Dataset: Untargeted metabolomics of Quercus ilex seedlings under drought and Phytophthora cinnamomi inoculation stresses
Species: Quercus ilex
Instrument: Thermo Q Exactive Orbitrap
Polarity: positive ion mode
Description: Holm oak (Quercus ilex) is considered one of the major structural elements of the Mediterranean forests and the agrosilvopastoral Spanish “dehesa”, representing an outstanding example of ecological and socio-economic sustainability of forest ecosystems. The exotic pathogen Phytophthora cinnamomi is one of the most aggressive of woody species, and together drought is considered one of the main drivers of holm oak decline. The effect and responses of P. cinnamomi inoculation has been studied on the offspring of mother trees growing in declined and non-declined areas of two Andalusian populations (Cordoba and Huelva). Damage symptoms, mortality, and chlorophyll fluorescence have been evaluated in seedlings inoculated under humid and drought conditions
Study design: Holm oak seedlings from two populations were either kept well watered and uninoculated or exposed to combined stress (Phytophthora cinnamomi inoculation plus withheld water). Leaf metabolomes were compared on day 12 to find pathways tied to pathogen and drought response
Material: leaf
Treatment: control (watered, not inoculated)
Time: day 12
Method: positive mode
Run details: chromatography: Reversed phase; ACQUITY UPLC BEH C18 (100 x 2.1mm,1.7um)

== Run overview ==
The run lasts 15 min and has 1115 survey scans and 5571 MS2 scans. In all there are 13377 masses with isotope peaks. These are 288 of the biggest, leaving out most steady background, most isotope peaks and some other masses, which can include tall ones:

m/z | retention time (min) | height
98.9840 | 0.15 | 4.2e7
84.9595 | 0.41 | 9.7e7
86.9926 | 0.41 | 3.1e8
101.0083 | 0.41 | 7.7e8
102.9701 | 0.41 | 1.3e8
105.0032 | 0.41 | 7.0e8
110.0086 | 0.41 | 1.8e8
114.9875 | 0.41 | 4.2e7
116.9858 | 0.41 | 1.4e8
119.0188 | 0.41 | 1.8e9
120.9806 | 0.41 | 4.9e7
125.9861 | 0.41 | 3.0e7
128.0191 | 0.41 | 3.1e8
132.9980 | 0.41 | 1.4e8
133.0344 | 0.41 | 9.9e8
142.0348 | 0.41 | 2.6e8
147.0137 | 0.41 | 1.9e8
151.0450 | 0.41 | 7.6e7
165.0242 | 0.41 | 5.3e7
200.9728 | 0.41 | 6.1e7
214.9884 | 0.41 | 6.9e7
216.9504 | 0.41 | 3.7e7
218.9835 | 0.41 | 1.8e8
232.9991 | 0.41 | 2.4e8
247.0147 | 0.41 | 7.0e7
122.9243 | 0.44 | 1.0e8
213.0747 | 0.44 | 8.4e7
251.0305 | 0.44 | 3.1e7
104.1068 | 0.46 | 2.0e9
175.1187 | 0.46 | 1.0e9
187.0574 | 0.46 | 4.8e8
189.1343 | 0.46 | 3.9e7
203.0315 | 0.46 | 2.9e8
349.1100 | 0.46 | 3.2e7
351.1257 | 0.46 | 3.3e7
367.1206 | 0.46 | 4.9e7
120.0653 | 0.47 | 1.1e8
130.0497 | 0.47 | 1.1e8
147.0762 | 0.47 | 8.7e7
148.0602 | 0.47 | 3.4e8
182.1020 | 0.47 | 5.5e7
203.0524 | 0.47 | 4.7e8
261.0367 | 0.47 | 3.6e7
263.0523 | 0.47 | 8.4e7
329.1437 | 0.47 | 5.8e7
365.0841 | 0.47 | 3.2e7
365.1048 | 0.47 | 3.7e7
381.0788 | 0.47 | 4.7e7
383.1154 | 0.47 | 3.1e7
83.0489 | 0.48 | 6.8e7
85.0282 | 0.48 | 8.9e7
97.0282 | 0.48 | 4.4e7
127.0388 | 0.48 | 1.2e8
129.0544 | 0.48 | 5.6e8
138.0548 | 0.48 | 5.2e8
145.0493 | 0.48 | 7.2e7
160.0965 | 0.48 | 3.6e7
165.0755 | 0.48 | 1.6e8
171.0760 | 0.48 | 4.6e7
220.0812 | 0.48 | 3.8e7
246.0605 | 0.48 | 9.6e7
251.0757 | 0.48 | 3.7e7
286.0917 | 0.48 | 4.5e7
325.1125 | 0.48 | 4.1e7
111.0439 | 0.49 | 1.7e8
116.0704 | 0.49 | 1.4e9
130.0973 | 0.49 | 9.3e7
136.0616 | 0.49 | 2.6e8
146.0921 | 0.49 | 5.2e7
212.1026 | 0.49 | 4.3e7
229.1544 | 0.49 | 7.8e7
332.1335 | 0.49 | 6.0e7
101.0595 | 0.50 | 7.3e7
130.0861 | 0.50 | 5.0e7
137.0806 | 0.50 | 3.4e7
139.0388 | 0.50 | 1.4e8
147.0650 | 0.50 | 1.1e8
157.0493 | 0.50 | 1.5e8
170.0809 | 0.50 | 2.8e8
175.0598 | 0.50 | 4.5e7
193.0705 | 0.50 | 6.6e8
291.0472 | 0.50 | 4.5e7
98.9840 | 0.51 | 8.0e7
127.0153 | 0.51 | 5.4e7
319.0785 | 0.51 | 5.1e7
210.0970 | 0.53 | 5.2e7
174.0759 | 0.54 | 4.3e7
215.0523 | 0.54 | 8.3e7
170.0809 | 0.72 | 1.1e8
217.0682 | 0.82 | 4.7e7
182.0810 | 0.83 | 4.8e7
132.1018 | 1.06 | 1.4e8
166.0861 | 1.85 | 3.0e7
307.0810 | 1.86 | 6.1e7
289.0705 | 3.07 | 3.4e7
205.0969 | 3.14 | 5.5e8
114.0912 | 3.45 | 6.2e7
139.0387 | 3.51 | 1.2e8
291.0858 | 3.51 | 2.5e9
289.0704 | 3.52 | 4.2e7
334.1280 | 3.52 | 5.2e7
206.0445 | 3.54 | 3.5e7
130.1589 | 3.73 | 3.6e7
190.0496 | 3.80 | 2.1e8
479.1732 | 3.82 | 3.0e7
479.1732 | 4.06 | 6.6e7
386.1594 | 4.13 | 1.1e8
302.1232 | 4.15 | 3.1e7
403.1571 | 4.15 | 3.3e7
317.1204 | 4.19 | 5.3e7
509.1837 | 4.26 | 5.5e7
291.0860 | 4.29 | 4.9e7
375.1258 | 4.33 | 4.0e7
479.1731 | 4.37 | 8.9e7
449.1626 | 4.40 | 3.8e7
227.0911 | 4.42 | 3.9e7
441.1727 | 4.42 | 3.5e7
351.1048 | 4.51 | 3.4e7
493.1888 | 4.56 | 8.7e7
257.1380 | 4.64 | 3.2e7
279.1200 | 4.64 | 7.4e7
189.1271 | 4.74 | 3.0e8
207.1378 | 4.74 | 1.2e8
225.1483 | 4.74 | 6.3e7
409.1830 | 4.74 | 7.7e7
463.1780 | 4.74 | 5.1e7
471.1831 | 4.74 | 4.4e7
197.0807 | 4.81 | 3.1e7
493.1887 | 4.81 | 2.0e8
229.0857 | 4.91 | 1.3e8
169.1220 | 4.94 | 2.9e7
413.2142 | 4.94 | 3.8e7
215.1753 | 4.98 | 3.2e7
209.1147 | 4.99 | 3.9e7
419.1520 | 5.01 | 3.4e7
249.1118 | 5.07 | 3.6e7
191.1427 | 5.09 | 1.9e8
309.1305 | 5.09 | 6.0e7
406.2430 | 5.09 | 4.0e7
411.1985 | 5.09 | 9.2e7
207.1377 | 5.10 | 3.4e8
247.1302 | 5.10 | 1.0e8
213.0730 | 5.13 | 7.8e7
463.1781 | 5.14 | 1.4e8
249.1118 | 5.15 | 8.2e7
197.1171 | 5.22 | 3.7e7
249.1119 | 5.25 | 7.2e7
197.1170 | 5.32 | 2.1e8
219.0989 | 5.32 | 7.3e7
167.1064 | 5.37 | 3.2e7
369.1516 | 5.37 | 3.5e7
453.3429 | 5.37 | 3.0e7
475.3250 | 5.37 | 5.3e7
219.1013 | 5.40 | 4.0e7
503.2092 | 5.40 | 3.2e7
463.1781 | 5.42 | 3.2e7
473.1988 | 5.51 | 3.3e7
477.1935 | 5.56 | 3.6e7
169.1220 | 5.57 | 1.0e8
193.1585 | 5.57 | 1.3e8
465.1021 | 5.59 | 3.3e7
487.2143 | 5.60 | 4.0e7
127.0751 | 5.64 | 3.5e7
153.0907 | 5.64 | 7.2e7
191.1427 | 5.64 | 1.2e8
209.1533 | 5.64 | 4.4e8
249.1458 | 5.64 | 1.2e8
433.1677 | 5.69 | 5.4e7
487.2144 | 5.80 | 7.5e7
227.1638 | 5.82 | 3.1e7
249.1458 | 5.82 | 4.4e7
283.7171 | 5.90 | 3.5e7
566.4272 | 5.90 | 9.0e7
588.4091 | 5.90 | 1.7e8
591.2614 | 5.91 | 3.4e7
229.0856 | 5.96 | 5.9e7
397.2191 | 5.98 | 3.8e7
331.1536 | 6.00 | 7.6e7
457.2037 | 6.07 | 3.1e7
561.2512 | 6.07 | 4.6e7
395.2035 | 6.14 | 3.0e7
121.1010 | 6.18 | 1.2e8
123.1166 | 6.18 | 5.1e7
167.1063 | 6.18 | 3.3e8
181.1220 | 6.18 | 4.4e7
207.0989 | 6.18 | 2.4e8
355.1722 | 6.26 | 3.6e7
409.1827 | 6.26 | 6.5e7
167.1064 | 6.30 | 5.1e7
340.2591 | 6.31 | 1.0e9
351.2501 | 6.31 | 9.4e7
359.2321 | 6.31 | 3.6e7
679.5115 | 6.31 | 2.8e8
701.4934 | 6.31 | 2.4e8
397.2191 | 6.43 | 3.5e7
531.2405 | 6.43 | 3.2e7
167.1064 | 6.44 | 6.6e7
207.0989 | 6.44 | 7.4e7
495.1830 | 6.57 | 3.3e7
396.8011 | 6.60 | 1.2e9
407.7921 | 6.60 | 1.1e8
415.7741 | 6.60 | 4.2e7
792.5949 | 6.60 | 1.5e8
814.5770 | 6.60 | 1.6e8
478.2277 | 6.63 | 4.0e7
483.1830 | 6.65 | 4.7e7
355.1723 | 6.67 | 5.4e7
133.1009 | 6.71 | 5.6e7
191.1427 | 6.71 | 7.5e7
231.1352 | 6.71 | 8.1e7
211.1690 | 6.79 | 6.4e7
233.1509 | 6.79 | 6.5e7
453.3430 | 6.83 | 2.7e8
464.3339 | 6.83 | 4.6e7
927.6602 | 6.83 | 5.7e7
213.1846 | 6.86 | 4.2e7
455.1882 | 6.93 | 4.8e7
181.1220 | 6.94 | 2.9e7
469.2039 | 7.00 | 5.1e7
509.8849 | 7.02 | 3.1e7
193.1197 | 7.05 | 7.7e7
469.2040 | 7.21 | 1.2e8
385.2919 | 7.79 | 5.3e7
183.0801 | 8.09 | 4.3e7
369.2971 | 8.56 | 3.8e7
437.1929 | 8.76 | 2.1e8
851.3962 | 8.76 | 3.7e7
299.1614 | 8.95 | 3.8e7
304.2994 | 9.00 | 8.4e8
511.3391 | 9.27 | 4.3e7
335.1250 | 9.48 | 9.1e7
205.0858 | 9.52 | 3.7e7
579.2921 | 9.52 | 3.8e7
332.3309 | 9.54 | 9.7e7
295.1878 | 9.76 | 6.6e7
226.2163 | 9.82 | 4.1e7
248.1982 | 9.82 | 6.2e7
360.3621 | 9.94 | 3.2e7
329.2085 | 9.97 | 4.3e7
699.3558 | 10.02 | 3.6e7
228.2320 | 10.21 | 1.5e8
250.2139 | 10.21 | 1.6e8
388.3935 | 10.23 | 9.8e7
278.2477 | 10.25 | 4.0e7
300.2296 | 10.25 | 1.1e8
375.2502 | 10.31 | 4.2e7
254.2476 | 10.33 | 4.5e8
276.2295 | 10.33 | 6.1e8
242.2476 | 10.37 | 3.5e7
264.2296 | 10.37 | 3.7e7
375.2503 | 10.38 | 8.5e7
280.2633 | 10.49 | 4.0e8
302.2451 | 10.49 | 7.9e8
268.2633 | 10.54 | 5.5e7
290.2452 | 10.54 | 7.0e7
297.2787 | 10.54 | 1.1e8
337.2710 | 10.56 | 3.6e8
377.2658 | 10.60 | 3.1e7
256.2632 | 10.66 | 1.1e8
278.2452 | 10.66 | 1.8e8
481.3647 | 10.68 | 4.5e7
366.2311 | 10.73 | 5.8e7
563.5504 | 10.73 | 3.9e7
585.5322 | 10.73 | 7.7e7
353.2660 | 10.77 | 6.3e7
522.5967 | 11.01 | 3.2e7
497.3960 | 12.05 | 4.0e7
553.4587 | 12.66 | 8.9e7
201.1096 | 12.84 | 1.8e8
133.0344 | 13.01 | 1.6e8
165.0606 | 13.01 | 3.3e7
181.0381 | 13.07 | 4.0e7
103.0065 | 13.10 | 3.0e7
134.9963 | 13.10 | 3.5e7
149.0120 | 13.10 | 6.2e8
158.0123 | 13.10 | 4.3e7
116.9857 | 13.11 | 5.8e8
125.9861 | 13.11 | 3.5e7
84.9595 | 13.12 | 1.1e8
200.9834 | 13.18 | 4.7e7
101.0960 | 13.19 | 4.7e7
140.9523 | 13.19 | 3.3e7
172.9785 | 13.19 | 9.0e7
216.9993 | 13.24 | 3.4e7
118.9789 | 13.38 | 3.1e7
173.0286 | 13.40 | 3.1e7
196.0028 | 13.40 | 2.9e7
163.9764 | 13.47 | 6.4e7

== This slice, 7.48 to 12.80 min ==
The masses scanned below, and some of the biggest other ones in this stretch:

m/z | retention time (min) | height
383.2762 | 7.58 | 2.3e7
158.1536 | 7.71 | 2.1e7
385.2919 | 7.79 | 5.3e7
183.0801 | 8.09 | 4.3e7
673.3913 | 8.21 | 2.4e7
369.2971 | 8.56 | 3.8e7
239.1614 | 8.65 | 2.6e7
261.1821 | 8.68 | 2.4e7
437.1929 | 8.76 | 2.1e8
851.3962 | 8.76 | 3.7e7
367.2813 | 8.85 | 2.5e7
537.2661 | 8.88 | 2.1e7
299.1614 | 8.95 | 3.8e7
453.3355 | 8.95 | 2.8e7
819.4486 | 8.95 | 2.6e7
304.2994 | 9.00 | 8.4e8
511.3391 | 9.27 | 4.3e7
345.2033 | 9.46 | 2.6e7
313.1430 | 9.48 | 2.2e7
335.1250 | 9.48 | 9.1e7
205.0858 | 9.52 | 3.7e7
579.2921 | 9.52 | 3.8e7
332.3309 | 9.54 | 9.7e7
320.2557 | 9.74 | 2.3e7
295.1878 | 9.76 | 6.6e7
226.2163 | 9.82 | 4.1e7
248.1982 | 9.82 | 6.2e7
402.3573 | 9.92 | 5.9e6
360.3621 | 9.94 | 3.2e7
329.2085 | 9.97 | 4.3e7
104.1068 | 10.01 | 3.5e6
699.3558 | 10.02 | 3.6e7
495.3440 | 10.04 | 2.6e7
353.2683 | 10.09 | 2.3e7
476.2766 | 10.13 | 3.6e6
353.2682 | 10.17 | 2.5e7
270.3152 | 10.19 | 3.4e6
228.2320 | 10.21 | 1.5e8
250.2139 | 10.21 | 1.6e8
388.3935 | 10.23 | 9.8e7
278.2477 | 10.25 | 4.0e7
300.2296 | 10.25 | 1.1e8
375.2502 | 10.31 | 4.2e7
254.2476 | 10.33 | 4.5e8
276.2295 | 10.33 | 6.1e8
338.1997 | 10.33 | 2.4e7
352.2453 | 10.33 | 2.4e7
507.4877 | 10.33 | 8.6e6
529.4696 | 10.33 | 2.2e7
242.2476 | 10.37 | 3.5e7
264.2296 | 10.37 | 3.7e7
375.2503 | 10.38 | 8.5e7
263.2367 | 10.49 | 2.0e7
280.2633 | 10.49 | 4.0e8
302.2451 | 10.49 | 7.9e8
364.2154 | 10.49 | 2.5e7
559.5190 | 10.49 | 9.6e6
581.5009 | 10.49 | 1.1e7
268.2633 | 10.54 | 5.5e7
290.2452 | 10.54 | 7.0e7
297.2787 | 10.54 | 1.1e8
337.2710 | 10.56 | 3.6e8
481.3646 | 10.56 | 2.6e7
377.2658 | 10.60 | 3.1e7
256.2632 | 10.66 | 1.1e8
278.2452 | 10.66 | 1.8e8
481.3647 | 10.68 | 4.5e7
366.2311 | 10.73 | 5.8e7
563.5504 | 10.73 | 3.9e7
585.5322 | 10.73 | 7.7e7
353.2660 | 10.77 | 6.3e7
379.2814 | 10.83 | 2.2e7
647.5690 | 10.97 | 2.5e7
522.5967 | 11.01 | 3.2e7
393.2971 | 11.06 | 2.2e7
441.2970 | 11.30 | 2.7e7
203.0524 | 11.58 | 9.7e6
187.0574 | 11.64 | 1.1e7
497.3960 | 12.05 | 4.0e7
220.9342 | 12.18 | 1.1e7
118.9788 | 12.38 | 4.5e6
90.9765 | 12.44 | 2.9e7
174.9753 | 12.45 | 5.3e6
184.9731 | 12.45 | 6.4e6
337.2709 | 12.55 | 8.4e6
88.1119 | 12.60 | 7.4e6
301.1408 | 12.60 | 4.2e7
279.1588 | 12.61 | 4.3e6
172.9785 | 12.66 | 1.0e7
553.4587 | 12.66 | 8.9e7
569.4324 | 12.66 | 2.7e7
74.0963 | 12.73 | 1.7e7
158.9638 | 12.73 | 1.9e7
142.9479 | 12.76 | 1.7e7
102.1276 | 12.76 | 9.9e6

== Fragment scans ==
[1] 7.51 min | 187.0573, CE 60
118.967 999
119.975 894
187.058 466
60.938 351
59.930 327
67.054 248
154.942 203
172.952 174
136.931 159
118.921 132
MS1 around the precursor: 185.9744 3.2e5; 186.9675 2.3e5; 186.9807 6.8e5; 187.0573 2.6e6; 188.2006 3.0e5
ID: Reads as inorganic or metal-containing ion.

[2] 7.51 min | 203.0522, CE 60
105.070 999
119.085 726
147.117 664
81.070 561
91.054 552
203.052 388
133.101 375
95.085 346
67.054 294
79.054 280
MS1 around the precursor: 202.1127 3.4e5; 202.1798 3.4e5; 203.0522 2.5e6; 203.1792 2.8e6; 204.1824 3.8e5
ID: Reads as inorganic or metal-containing ion. A better scan would help confirm this. The spectrum may be mixed.

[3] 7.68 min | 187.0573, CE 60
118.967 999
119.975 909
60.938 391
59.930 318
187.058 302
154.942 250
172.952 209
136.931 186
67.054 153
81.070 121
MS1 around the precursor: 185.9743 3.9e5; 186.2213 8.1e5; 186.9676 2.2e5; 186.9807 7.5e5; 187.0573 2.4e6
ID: Reads as inorganic or metal-containing ion.

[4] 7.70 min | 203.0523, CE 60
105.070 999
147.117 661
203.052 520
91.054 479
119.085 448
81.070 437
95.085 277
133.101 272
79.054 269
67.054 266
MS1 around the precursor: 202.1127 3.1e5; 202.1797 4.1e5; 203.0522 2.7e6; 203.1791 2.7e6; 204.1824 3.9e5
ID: Best ion formula, uncertain: C6H12NaO6+. May be an in-source fragment. Much of the strong signal is not assigned to this ion. The spectrum may be mixed.

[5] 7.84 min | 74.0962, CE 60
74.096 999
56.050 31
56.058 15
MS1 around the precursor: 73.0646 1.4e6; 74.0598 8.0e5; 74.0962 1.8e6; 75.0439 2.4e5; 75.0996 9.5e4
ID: The ion is C4H12N+. A better scan would help confirm this.

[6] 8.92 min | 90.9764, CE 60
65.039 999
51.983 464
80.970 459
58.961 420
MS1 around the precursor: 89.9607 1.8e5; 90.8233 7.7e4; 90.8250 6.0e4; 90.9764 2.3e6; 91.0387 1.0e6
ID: Reads as salt cluster ion.

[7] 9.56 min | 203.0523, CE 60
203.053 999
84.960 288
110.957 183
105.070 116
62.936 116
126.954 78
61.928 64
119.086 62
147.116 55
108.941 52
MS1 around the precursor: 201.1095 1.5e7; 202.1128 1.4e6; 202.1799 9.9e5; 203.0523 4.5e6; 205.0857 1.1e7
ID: Reads as inorganic or metal-containing ion. A better scan would help confirm this.

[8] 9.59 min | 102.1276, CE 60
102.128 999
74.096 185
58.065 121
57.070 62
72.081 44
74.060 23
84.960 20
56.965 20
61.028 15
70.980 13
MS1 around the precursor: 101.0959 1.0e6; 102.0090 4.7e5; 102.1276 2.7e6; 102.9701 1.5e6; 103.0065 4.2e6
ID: [M+H]+ of C6H15N, probably Triethylamine, CCN(CC)CC.
Possible structures for C6H15N [M+H]+ (probability): Triethylamine, CCN(CC)CC (74%) | none of these (26%)
Annotated peaks: m/z 57.070 C4H9+ loss of C2H7N | m/z 58.065 C3H8N+ loss of C3H8 | m/z 72.081 C4H10N+ loss of C2H6 | m/z 74.096 C4H12N+ loss of C2H4 | m/z 102.128 precursor

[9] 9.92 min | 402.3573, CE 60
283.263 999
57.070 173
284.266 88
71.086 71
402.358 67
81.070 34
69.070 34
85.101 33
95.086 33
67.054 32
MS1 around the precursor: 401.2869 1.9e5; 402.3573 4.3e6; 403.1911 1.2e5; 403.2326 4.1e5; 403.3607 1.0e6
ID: The ion is C23H48NO4+.
Annotated peaks: m/z 57.070 C4H9+ | m/z 71.086 C5H11+ | m/z 283.263 C18H35O2+ loss of C5H13NO2 | m/z 402.358 precursor

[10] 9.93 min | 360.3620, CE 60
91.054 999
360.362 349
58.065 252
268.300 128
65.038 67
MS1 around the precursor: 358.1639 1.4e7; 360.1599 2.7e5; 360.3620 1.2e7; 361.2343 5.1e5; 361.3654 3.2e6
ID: The ion is C25H46N+. Class: Benzene and substituted derivatives.
Annotated peaks: m/z 58.065 C3H8N+ | m/z 65.038 C5H5+ | m/z 91.054 C7H7+ | m/z 268.300 C18H38N+ loss of C7H8 | m/z 360.362 precursor

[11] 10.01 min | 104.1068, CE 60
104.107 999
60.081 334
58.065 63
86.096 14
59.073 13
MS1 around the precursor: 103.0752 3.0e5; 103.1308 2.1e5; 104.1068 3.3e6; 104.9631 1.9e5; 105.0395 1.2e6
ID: The ion is C5H14NO+. May be an in-source fragment.
Annotated peaks: m/z 58.065 C3H8N+ loss of C2H6O | m/z 60.081 C3H10N+ loss of C2H4O | m/z 86.096 C5H12N+ loss of H2O | m/z 104.107 precursor

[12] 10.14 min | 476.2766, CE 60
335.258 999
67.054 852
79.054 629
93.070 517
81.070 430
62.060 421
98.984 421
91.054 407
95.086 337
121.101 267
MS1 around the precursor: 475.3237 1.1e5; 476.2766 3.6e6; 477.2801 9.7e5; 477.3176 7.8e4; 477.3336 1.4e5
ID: Lipid: LPE 18:3 (C23H42NO7P, [M+H]+).
Annotated peaks: m/z 62.060 C2H8NO+ | m/z 67.054 C5H7+ | m/z 79.054 C6H7+ | m/z 81.070 C6H9+ | m/z 91.054 C7H7+ | m/z 93.070 C7H9+ | m/z 95.086 C7H11+ | m/z 98.984 H4O4P+ | m/z 121.101 C9H13+ | m/z 335.258 C21H35O3+ loss of C2H8NO4P

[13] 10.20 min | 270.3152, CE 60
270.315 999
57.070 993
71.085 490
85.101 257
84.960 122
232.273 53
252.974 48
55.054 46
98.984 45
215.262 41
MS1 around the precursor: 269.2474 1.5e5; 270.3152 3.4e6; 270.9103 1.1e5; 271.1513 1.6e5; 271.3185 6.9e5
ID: The ion is C18H40N+.
Annotated peaks: m/z 55.054 C4H7+ | m/z 57.070 C4H9+ | m/z 71.085 C5H11+ loss of C13H29N | m/z 85.101 C6H13+ loss of C12H27N | m/z 270.315 precursor

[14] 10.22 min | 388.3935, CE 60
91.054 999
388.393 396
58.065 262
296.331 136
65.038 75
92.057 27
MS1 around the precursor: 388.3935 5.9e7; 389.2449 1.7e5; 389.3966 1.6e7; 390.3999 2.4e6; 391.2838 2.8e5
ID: The ion is C27H50N+. Class: Benzene and substituted derivatives.
Annotated peaks: m/z 58.065 C3H8N+ | m/z 65.038 C5H5+ | m/z 91.054 C7H7+ | m/z 296.331 C20H42N+ loss of C7H8 | m/z 388.393 precursor

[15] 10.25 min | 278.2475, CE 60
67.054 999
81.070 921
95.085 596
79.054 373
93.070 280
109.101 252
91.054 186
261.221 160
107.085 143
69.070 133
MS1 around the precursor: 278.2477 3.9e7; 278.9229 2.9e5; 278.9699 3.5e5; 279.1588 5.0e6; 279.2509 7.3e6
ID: The ion is C18H32NO+. Class: Fatty Acyls.
Annotated peaks: m/z 67.054 C5H7+ | m/z 69.070 C5H9+ | m/z 79.054 C6H7+ loss of C12H25NO | m/z 81.070 C6H9+ loss of C12H23NO | m/z 91.054 C7H7+ loss of C11H25NO | m/z 93.070 C7H9+ loss of C11H23NO | m/z 95.085 C7H11+ loss of C11H21NO | m/z 107.085 C8H11+ loss of C10H21NO | m/z 109.101 C8H13+ loss of C10H19NO | m/z 261.221 C18H29O+ loss of NH3

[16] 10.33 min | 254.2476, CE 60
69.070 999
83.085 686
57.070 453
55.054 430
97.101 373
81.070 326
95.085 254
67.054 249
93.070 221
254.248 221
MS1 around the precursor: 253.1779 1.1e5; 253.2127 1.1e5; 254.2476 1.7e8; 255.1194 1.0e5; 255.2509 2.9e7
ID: The ion is C16H32NO+.
Annotated peaks: m/z 55.054 C4H7+ loss of C12H25NO | m/z 57.070 C4H9+ loss of C12H23NO | m/z 67.054 C5H7+ loss of C11H25NO | m/z 69.070 C5H9+ loss of C11H23NO | m/z 81.070 C6H9+ loss of C10H23NO | m/z 83.085 C6H11+ loss of C10H21NO | m/z 93.070 C7H9+ | m/z 95.085 C7H11+ loss of C9H21NO | m/z 97.101 C7H13+ loss of C9H19NO | m/z 254.248 precursor

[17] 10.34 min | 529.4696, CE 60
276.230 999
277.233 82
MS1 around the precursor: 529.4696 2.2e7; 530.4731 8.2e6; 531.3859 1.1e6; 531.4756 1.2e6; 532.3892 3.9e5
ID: Appears at about the same time as scan 16, and together they fit one molecule, C16H31NO, as [M+H]+ there and [2M+Na]+ here. Tentatively the lipid FA 16:1 amide (C16H31NO, [2M+Na]+). Another ion of the same compound would help confirm this.
Annotated peaks: m/z 276.230 C16H31NNaO+

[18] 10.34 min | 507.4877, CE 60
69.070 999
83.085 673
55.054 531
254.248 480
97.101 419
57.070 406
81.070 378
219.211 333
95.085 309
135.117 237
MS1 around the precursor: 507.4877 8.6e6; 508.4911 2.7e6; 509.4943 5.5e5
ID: Elutes with scan 17, and the two masses fit one molecule, C16H31NO, as [2M+Na]+ there and [2M+H]+ here. The ion is then C32H63N2O2+.
Annotated peaks: m/z 55.054 C4H7+ | m/z 57.070 C4H9+ | m/z 69.070 C5H9+ | m/z 81.070 C6H9+ | m/z 83.085 C6H11+ | m/z 95.085 C7H11+ | m/z 97.101 C7H13+ | m/z 135.117 C10H15+ | m/z 219.211 C16H27+ | m/z 254.248 C16H32NO+

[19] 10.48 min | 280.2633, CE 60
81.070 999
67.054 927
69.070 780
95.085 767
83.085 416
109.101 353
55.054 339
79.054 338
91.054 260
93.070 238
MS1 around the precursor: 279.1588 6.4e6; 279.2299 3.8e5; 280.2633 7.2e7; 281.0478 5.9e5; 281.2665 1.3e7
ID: The ion is C18H34NO+. Class: Fatty Acyls.
Annotated peaks: m/z 55.054 C4H7+ | m/z 67.054 C5H7+ | m/z 69.070 C5H9+ | m/z 79.054 C6H7+ | m/z 81.070 C6H9+ loss of C12H25NO | m/z 83.085 C6H11+ loss of C12H23NO | m/z 91.054 C7H7+ | m/z 93.070 C7H9+ loss of C11H25NO | m/z 95.085 C7H11+ loss of C11H23NO | m/z 109.101 C8H13+ loss of C10H21NO

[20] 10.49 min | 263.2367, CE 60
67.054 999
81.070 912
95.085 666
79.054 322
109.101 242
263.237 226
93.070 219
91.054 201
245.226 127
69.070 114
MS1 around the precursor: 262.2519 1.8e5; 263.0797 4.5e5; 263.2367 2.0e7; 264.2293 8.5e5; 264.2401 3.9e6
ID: Comes out with scan 19, and together they fit one molecule, C18H33NO, as [M+H]+ there and [M+H-NH3]+ here. That would make the ion C18H31O+.
Annotated peaks: m/z 67.054 C5H7+ loss of C13H24O | m/z 69.070 C5H9+ loss of C13H22O | m/z 79.054 C6H7+ loss of C12H24O | m/z 81.070 C6H9+ loss of C12H22O | m/z 91.054 C7H7+ loss of C11H24O | m/z 93.070 C7H9+ loss of C11H22O | m/z 95.085 C7H11+ loss of C11H20O | m/z 109.101 C8H13+ loss of C10H18O | m/z 245.226 C18H29+ loss of H2O | m/z 263.237 precursor

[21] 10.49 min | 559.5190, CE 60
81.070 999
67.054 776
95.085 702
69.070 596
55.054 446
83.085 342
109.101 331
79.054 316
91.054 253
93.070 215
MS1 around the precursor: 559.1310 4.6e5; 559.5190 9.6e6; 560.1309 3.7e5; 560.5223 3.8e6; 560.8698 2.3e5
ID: Elutes with scan 19, and together they fit one molecule, C18H33NO, as [M+H]+ there and [2M+H]+ here. That would make the ion C36H67N2O2+.
Annotated peaks: m/z 55.054 C4H7+ | m/z 67.054 C5H7+ | m/z 69.070 C5H9+ | m/z 79.054 C6H7+ | m/z 81.070 C6H9+ | m/z 83.085 C6H11+ | m/z 91.054 C7H7+ | m/z 93.070 C7H9+ | m/z 95.085 C7H11+ | m/z 109.101 C8H13+

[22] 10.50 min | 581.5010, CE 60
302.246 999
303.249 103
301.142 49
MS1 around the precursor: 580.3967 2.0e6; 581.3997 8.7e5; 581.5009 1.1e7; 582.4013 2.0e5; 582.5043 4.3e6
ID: Appears at about the same time as scan 19, and the two masses fit one molecule, C18H33NO, as [M+H]+ there and [2M+Na]+ here. The ion is then C36H66N2NaO2+.
Annotated peaks: m/z 302.246 C18H33NNaO+

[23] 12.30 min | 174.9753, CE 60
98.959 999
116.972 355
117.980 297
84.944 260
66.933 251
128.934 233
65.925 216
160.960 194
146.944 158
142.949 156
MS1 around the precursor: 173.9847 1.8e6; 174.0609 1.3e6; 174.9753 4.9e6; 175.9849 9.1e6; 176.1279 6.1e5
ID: Reads as inorganic or metal-containing ion.

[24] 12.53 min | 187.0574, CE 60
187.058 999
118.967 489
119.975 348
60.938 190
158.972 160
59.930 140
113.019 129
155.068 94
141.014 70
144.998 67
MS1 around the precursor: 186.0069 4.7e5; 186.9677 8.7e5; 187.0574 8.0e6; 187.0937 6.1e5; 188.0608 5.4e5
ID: Reads as calcium adduct ion (CaC6H15N2S+).

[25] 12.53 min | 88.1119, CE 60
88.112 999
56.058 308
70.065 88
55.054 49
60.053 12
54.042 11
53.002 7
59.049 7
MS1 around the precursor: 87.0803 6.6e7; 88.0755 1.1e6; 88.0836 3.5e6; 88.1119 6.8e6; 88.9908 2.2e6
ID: Best ion formula, uncertain: C5H14N+.

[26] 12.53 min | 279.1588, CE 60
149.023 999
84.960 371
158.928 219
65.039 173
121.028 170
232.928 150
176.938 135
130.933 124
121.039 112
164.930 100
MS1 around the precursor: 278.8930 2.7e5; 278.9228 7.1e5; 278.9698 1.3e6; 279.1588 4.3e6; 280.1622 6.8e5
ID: [M+H]+ of C16H22O4; a weak lead is Dibutyl phthalate, CCCCOC(=O)c1ccccc1C(=O)OCCCC or something close to it. Class: Benzene and substituted derivatives.
Annotated peaks: m/z 65.039 C5H5+ | m/z 121.028 C7H5O2+ loss of C9H18O2 | m/z 149.023 C8H5O3+ loss of C8H18O

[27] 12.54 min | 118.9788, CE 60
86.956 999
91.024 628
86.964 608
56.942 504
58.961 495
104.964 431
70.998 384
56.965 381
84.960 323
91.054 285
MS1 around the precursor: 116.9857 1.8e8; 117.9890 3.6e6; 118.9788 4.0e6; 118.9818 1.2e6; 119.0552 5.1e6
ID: Reads as inorganic or metal-containing ion. The spectrum may be mixed.

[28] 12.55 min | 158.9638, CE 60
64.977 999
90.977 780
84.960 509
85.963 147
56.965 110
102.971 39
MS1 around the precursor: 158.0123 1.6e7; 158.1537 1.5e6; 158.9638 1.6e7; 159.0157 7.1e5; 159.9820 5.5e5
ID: Reads as salt cluster ion.

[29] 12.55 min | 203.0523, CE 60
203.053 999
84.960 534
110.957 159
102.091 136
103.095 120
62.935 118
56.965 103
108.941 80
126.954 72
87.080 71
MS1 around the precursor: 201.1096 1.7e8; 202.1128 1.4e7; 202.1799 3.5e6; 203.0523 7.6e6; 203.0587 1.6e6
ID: Reads as calcium adduct ion (CaC6H15N2OS+).

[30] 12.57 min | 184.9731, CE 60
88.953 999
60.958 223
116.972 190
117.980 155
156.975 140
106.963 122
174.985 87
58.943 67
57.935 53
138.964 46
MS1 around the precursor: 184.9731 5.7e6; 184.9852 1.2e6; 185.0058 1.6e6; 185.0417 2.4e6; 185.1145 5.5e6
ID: Reads as inorganic or metal-containing ion. The spectrum may be mixed.

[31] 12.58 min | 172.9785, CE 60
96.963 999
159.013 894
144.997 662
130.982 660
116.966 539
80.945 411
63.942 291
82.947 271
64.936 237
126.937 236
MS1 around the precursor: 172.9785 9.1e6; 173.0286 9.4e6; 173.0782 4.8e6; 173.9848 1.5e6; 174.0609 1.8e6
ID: Reads as inorganic or metal-containing ion. The spectrum may be mixed.

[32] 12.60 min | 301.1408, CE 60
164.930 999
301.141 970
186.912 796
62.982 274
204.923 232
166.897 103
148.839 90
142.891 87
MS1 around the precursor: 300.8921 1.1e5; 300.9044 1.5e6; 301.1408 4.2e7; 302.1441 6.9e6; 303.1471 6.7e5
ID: The ion is C16H22NaO4+. Another ion of the same compound would help confirm this. Much of the strong signal is not assigned to this ion.

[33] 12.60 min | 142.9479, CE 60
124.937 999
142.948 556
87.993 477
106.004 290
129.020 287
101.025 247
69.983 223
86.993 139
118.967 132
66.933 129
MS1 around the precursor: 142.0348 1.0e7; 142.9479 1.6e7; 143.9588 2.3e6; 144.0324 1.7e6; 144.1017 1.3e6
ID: Mass differences fit H2O to 124.937.

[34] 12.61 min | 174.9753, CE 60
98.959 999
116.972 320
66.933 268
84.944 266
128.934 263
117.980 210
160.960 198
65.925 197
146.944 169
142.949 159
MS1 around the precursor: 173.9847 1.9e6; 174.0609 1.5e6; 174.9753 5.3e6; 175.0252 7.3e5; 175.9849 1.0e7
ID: Reads as inorganic or metal-containing ion.

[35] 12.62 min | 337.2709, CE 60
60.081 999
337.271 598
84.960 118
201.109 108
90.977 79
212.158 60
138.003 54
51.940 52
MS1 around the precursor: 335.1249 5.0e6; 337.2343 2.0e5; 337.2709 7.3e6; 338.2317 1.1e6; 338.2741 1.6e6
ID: Fragments with one fitting formula: 60.081 C3H10N+.

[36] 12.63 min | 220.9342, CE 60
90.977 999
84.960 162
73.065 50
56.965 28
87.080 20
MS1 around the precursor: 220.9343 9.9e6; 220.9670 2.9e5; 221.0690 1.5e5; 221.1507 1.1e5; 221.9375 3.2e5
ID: Reads as inorganic or metal-containing ion.

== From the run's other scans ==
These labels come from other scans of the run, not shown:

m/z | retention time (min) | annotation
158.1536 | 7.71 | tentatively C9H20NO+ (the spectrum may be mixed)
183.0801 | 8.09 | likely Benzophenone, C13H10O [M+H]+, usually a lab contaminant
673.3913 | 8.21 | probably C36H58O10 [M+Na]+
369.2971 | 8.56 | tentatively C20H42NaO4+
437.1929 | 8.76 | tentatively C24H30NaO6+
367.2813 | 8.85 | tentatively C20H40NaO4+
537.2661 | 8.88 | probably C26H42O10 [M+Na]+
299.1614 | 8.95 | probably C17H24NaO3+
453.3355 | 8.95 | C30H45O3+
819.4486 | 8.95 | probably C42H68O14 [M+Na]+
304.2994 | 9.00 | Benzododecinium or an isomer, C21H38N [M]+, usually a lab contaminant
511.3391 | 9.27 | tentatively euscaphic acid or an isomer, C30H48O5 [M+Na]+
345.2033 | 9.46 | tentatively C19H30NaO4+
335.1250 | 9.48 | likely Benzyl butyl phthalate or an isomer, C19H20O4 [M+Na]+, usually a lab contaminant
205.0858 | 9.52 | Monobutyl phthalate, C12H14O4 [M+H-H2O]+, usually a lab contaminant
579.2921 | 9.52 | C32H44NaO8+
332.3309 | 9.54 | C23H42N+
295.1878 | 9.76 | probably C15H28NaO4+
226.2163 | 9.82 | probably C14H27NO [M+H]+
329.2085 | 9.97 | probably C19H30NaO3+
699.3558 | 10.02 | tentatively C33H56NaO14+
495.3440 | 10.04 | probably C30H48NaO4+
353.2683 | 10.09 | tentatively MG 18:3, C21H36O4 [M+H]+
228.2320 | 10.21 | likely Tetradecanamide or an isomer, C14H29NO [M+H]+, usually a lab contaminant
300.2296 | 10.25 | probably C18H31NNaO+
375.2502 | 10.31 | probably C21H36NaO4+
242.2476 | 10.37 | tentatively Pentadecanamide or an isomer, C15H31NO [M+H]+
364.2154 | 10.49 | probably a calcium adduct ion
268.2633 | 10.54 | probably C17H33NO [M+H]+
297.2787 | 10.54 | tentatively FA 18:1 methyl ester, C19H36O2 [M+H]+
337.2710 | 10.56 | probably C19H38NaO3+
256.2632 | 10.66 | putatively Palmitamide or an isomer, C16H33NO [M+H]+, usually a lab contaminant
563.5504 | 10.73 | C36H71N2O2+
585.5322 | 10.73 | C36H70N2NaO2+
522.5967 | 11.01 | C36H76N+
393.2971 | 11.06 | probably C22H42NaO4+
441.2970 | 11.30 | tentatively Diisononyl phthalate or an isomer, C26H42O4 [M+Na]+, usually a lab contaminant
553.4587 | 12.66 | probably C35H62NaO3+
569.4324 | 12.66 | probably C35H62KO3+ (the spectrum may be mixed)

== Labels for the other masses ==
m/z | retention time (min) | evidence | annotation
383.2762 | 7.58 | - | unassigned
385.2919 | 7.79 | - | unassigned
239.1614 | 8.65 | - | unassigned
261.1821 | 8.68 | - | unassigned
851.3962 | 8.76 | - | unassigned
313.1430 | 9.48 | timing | probably [M+H]+ of the molecule that gives 335.1250 (likely Benzyl butyl phthalate or an isomer), usually a lab contaminant
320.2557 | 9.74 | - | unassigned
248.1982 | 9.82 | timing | probably [M+Na]+ of the molecule that gives 226.2163 (C14H27NO)
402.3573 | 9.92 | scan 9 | C23H48NO4+
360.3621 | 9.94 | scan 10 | C25H46N+
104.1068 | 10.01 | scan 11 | C5H14NO+
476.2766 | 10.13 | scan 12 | LPE 18:3, C23H42NO7P [M+H]+
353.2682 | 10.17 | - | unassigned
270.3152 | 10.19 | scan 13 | C18H40N+
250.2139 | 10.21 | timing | probably [M+Na]+ of the molecule that gives 228.2320 (likely Tetradecanamide or an isomer), usually a lab contaminant
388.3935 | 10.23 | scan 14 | C27H50N+
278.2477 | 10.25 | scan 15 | C18H32NO+
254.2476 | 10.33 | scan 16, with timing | probably [M+H]+ of the molecule that gives 529.4696 (tentatively FA 16:1 amide), usually a lab contaminant
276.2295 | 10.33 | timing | probably [M+Na]+ of the molecule that gives 529.4696 (tentatively FA 16:1 amide), usually a lab contaminant
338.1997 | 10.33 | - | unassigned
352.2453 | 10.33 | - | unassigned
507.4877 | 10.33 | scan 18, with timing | probably [2M+H]+ of the molecule that gives 529.4696 (tentatively FA 16:1 amide), usually a lab contaminant
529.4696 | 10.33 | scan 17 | tentatively FA 16:1 amide, C16H31NO [2M+Na]+, usually a lab contaminant
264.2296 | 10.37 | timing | probably [M+Na]+ of the molecule that gives 242.2476 (tentatively Pentadecanamide or an isomer)
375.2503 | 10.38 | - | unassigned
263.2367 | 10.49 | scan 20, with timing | probably [M+H-NH3]+ of the molecule that gives 280.2633 (C18H33NO)
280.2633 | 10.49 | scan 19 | C18H34NO+, which with 302.2451, 559.5190, 581.5009 and 263.2367 fits [M+H]+ of C18H33NO
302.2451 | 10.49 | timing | probably [M+Na]+ of the molecule that gives 280.2633 (C18H33NO)
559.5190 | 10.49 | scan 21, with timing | probably [2M+H]+ of the molecule that gives 280.2633 (C18H33NO)
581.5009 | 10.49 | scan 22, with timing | probably [2M+Na]+ of the molecule that gives 280.2633 (C18H33NO)
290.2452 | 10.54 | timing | probably [M+Na]+ of the molecule that gives 268.2633 (C17H33NO)
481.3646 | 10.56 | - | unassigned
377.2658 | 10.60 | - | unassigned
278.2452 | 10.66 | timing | probably [M+Na]+ of the molecule that gives 256.2632 (putatively Palmitamide or an isomer), usually a lab contaminant
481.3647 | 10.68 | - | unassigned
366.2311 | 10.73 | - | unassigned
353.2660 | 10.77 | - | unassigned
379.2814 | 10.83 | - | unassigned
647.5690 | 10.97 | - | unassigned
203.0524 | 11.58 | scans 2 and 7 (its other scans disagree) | probably an inorganic or metal-containing ion
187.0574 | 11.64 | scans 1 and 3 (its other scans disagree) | probably an inorganic or metal-containing ion
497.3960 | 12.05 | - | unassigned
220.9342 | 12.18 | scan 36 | probably an inorganic or metal-containing ion
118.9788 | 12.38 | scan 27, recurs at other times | probably an inorganic or metal-containing ion (perhaps background, or a peak's tail)
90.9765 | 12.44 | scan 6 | probably a salt cluster ion
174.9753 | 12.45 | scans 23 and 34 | probably an inorganic or metal-containing ion
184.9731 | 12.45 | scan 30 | probably an inorganic or metal-containing ion
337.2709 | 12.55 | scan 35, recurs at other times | unassigned (perhaps background, or a peak's tail)
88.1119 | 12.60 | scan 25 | tentatively C5H14N+
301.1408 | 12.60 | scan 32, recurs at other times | probably C16H22NaO4+ (the spectrum may be mixed) (perhaps background, or a peak's tail)
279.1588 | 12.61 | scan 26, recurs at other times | tentatively Dibutyl phthalate or an isomer, C16H22O4 [M+H]+, usually a lab contaminant (perhaps background, or a peak's tail)
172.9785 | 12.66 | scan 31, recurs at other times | probably an inorganic or metal-containing ion (perhaps background, or a peak's tail)
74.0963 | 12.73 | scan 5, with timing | C4H12N+, probably an in-source fragment of the molecule that gives 102.1276 (likely Triethylamine), usually a lab contaminant
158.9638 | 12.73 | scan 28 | probably a salt cluster ion
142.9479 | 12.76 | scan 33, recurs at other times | unassigned (perhaps background, or a peak's tail)
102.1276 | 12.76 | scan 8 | likely Triethylamine, C6H15N [M+H]+, usually a lab contaminant

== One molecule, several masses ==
- At 9.48 min, 2 masses probably come from one molecule, likely Benzyl butyl phthalate or an isomer (C19H20O4), usually a lab contaminant: 335.1250 [M+Na]+ and 313.1430 [M+H]+.
- At 9.82 min, 2 masses probably come from one molecule, C14H27NO: 226.2163 [M+H]+ and 248.1982 [M+Na]+.
- At 10.21 min, 2 masses probably come from one molecule, likely Tetradecanamide or an isomer (C14H29NO), usually a lab contaminant: 228.2320 [M+H]+ and 250.2139 [M+Na]+.
- At 10.33 min, 4 masses probably come from one molecule, tentatively FA 16:1 amide (C16H31NO), usually a lab contaminant: 529.4696 [2M+Na]+, 254.2476 [M+H]+, 276.2295 [M+Na]+ and 507.4877 [2M+H]+.
- At 10.37 min, 2 masses probably come from one molecule, tentatively Pentadecanamide or an isomer (C15H31NO): 242.2476 [M+H]+ and 264.2296 [M+Na]+.
- At 10.49 min, 5 masses probably come from one molecule, C18H33NO: 280.2633 [M+H]+, 302.2451 [M+Na]+, 559.5190 [2M+H]+, 581.5009 [2M+Na]+ and 263.2367 [M+H-NH3]+.
- At 10.54 min, 2 masses probably come from one molecule, C17H33NO: 268.2633 [M+H]+ and 290.2452 [M+Na]+.
- At 10.66 min, 2 masses probably come from one molecule, putatively Palmitamide or an isomer (C16H33NO), usually a lab contaminant: 256.2632 [M+H]+ and 278.2452 [M+Na]+.
- At 12.76 min, 2 masses probably come from one molecule, likely Triethylamine (C6H15N), usually a lab contaminant: 102.1276 [M+H]+ and 74.0963 fragment.